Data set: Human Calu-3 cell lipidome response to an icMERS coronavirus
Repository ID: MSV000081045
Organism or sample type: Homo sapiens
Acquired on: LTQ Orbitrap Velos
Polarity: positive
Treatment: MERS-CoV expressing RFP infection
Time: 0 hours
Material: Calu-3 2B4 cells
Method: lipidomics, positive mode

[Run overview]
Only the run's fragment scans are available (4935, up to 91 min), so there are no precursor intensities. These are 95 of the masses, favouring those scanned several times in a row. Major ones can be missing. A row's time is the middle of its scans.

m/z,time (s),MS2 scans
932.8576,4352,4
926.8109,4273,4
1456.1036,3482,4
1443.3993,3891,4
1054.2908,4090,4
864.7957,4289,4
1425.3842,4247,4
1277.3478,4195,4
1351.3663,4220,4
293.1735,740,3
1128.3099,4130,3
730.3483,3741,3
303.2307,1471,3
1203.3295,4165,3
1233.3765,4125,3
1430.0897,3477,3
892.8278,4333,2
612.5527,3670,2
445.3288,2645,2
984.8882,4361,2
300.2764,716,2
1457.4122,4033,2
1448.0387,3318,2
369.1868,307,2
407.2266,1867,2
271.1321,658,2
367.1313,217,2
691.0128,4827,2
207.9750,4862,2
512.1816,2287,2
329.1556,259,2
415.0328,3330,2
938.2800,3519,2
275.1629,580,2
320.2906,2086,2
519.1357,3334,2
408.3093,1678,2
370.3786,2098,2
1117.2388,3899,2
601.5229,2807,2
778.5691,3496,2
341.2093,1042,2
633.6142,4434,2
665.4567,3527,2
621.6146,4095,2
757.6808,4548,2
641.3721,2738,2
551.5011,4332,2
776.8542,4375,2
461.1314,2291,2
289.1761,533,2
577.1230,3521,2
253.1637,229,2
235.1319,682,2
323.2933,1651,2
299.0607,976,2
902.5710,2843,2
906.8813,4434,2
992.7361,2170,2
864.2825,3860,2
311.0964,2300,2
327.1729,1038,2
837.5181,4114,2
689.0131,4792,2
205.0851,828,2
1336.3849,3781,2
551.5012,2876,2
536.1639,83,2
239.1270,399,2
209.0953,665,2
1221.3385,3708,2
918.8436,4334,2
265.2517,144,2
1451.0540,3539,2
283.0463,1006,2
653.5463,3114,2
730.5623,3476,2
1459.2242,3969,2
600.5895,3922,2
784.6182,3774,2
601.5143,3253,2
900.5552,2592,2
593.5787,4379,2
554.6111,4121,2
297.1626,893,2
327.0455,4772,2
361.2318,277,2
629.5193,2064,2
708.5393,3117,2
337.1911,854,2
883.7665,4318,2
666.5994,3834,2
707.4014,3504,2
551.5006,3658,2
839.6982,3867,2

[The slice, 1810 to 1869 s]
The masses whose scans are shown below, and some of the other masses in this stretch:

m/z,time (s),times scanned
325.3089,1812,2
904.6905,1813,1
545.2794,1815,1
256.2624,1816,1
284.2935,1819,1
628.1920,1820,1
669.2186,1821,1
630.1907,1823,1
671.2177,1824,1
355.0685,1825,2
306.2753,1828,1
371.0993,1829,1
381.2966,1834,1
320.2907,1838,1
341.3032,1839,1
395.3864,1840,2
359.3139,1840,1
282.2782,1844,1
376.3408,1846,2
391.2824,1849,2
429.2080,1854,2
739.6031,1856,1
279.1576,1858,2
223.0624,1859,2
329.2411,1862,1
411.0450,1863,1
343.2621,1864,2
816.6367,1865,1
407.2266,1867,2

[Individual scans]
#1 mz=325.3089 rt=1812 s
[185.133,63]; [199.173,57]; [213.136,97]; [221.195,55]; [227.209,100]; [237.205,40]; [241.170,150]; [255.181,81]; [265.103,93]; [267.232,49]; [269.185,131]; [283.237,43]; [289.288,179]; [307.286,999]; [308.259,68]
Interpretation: Ion formula probably C21H41O2+. A better scan would help confirm this. Much of the strong signal is not assigned to this ion.

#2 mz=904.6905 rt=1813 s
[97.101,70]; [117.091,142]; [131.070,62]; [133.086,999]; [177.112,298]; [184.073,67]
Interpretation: Tentatively CCCCCCCCCCCCCCCCCCOCCOCCOCCOCCOCCOCCOCCOCCOCCOCCOCCOCCOCCOCCO or a related isomer (C46H94O15, [M+NH4]+). Estimated probability 0.58.
Peak formulas, by exact mass:
- 177.112 C8H17O4+
- 133.086 C6H13O3+
- 131.070 C6H11O3+
- 117.091 C6H13O2+
- 97.101 C7H13+

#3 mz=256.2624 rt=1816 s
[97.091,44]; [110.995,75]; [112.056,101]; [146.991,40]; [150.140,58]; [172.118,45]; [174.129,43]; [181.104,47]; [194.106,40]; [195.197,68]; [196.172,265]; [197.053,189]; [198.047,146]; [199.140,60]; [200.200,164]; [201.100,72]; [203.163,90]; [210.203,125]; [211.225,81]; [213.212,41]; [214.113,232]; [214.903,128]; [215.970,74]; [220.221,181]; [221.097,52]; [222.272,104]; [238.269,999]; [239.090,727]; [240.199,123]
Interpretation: Ion formula probably C16H34NO+. Much of the strong signal is not assigned to this ion.

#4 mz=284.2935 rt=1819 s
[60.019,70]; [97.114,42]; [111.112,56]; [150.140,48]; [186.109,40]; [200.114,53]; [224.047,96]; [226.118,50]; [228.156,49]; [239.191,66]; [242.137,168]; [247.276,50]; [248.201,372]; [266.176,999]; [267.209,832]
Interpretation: Ion formula probably C18H38NO+.

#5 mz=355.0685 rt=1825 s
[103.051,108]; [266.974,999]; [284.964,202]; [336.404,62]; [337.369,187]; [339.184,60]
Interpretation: Likely siloxane background ion. A better scan would help confirm this. Estimated probability 0.93.

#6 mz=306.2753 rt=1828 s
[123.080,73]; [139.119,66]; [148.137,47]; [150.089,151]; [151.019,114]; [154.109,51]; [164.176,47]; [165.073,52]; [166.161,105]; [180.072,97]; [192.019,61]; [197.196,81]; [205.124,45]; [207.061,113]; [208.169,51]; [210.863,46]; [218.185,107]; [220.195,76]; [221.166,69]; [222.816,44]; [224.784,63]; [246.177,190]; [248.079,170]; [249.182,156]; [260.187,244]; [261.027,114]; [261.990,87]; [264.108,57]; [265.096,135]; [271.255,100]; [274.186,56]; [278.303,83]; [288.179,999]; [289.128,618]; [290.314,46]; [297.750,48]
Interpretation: Ion formula probably C18H37NNaO+. Another ion of the same compound would help confirm this. Much of the strong signal is not assigned to this ion.

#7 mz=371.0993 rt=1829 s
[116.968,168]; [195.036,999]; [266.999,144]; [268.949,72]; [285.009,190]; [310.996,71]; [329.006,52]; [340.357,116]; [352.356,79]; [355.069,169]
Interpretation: Likely siloxane background ion. A better scan would help confirm this. Estimated probability 0.93.

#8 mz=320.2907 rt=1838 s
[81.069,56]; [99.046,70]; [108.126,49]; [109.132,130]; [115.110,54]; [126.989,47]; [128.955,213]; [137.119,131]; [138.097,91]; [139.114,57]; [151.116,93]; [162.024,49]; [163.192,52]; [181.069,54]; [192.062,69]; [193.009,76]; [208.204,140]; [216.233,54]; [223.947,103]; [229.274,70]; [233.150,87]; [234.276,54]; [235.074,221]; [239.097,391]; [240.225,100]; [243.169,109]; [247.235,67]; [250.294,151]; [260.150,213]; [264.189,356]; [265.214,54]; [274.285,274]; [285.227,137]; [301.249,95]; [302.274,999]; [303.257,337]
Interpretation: Ion formula probably C19H39NNaO+. Another ion of the same compound would help confirm this. Much of the strong signal is not assigned to this ion.

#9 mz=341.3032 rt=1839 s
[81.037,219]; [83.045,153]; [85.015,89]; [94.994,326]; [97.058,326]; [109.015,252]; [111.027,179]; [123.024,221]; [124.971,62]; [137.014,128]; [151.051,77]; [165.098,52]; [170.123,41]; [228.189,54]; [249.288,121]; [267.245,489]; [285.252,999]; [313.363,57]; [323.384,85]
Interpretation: Ion formula probably C21H41O3+. A better scan would help confirm this. Much of the strong signal is not assigned to this ion.

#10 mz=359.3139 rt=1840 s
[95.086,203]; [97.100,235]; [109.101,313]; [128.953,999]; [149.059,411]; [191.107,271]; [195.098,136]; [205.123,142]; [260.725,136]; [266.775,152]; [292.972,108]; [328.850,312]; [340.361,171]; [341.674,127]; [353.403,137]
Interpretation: Ion formula probably C21H43O4+.

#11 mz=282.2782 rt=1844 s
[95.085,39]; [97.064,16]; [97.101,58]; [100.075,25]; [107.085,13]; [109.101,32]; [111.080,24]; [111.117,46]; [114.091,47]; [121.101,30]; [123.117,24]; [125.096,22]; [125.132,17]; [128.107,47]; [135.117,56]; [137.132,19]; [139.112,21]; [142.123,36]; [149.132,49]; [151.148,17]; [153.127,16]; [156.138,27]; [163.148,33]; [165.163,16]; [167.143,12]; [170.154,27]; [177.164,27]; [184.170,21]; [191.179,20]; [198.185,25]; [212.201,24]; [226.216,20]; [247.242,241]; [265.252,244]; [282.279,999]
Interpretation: A weak lead: FA 18:1 amide, C18H35NO, [M+H]+. Estimated probability 0.61.
Peak formulas, by exact mass:
- 282.279 C18H36NO+ (precursor)
- 265.252 C18H33O+
- 247.242 C18H31+
- 226.216 C14H28NO+
- 212.201 C13H26NO+
- 198.185 C12H24NO+
- 184.170 C11H22NO+
- 170.154 C10H20NO+
- 167.143 C11H19O+
- 165.163 C12H21+
- 156.138 C9H18NO+
- 153.127 C10H17O+
- 151.148 C11H19+
- 149.132 C11H17+
- 142.123 C8H16NO+
- 139.112 C9H15O+
- 137.132 C10H17+
- 135.117 C10H15+
- 128.107 C7H14NO+
- 125.132 C9H17+
- 125.096 C8H13O+
- 123.117 C9H15+
- 121.101 C9H13+
- 114.091 C6H12NO+
- 111.117 C8H15+
- 111.080 C7H11O+
- 109.101 C8H13+
- 107.085 C8H11+
- 100.075 C5H10NO+
- 97.101 C7H13+
- 97.064 C6H9O+
- 95.085 C7H11+

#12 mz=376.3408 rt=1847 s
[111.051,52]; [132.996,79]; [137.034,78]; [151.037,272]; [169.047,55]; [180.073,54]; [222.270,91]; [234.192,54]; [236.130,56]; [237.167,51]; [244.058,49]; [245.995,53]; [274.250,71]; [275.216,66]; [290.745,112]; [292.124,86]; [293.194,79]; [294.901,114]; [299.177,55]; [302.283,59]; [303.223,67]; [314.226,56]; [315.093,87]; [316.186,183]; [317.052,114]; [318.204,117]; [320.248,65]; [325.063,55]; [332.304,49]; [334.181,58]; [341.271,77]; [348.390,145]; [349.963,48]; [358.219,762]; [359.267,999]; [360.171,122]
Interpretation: Ion formula probably C21H46NO4+. A better scan would help confirm this. Much of the strong signal is not assigned to this ion.

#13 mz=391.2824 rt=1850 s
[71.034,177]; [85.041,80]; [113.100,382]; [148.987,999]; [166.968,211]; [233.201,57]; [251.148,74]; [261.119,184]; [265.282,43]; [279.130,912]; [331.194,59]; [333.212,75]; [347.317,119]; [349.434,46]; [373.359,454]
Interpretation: Ion formula probably C24H39O4+. Much of the strong signal is not assigned to this ion.

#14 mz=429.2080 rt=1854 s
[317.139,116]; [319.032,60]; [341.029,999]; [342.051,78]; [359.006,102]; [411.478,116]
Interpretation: Composition C20H38NaO4S2+; not identified further. Another ion of the same compound would help confirm this. Much of the strong signal is not assigned to this ion.

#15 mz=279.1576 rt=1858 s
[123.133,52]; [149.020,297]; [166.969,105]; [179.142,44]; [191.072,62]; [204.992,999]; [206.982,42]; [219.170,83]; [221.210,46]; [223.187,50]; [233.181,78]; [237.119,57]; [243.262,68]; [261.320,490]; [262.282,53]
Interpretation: Composition C16H23O4+; not identified further. A better scan would help confirm this. Much of the strong signal is not assigned to this ion.

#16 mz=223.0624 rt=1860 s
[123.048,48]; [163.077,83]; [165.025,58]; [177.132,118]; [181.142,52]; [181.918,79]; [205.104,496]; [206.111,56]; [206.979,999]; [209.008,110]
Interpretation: Likely siloxane background ion. A better scan would help confirm this. Estimated probability 0.93.

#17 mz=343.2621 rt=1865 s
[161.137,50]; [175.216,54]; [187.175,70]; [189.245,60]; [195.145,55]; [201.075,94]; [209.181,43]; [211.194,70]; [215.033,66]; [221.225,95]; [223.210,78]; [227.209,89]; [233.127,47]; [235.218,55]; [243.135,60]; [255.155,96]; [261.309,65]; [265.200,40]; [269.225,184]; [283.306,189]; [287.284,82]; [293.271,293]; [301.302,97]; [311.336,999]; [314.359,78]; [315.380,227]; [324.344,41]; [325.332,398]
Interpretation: Ion formula probably C23H35O2+. A better scan would help confirm this. Much of the strong signal is not assigned to this ion.

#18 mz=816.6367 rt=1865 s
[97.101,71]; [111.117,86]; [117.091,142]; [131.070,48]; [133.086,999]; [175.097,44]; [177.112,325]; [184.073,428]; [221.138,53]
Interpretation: Fragments with one fitting formula: 133.086 C6H13O3+, 111.117 C8H15+, 97.101 C7H13+. Often a marker: 133.086 (polyethylene glycol unit); isomers are possible.

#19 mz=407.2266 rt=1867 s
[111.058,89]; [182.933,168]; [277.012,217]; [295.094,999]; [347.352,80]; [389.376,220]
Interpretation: Composition C20H39O4S2+; not identified further. A better scan would help confirm this. Much of the strong signal is not assigned to this ion.

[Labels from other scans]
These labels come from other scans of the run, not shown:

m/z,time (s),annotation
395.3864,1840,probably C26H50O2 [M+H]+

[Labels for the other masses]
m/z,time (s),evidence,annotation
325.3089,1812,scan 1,tentatively C21H41O2+ (the spectrum may be mixed)
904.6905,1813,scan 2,"tentatively CCCCCCCCCCCCCCCCCCOCCOCCOCCOCCOCCOCCOCCOCCOCCOCCOCCOCCOCCOCCO or an isomer, C46H94O15 [M+NH4]+, usually a lab contaminant"
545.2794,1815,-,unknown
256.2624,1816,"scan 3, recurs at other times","tentatively C16H34NO+ (the spectrum may be mixed) (perhaps background, or a peak's tail)"
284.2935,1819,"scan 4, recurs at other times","tentatively C18H38NO+ (perhaps background, or a peak's tail)"
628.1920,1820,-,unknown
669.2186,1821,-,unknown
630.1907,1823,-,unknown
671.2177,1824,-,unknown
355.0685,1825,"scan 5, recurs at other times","probably a siloxane background ion (perhaps background, or a peak's tail)"
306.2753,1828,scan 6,tentatively C18H37NNaO+ (the spectrum may be mixed)
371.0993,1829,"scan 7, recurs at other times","probably a siloxane background ion (perhaps background, or a peak's tail)"
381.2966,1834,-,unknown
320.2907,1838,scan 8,tentatively C19H39NNaO+ (the spectrum may be mixed)
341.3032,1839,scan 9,tentatively C21H41O3+ (the spectrum may be mixed)
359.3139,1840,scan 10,tentatively C21H43O4+
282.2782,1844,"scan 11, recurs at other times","tentatively FA 18:1 amide, C18H35NO [M+H]+, usually a lab contaminant (perhaps background, or a peak's tail)"
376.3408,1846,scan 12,tentatively C21H46NO4+ (the spectrum may be mixed)
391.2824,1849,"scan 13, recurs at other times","tentatively C24H39O4+ (the spectrum may be mixed) (perhaps background, or a peak's tail)"
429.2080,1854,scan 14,probably C20H38NaO4S2+ (the spectrum may be mixed)
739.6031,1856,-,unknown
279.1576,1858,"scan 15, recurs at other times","probably C16H23O4+ (the spectrum may be mixed) (perhaps background, or a peak's tail)"
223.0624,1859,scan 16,probably a siloxane background ion
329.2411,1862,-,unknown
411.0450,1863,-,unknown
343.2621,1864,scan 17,tentatively C23H35O2+ (the spectrum may be mixed)
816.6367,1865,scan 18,unknown
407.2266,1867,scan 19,probably C20H39O4S2+ (the spectrum may be mixed)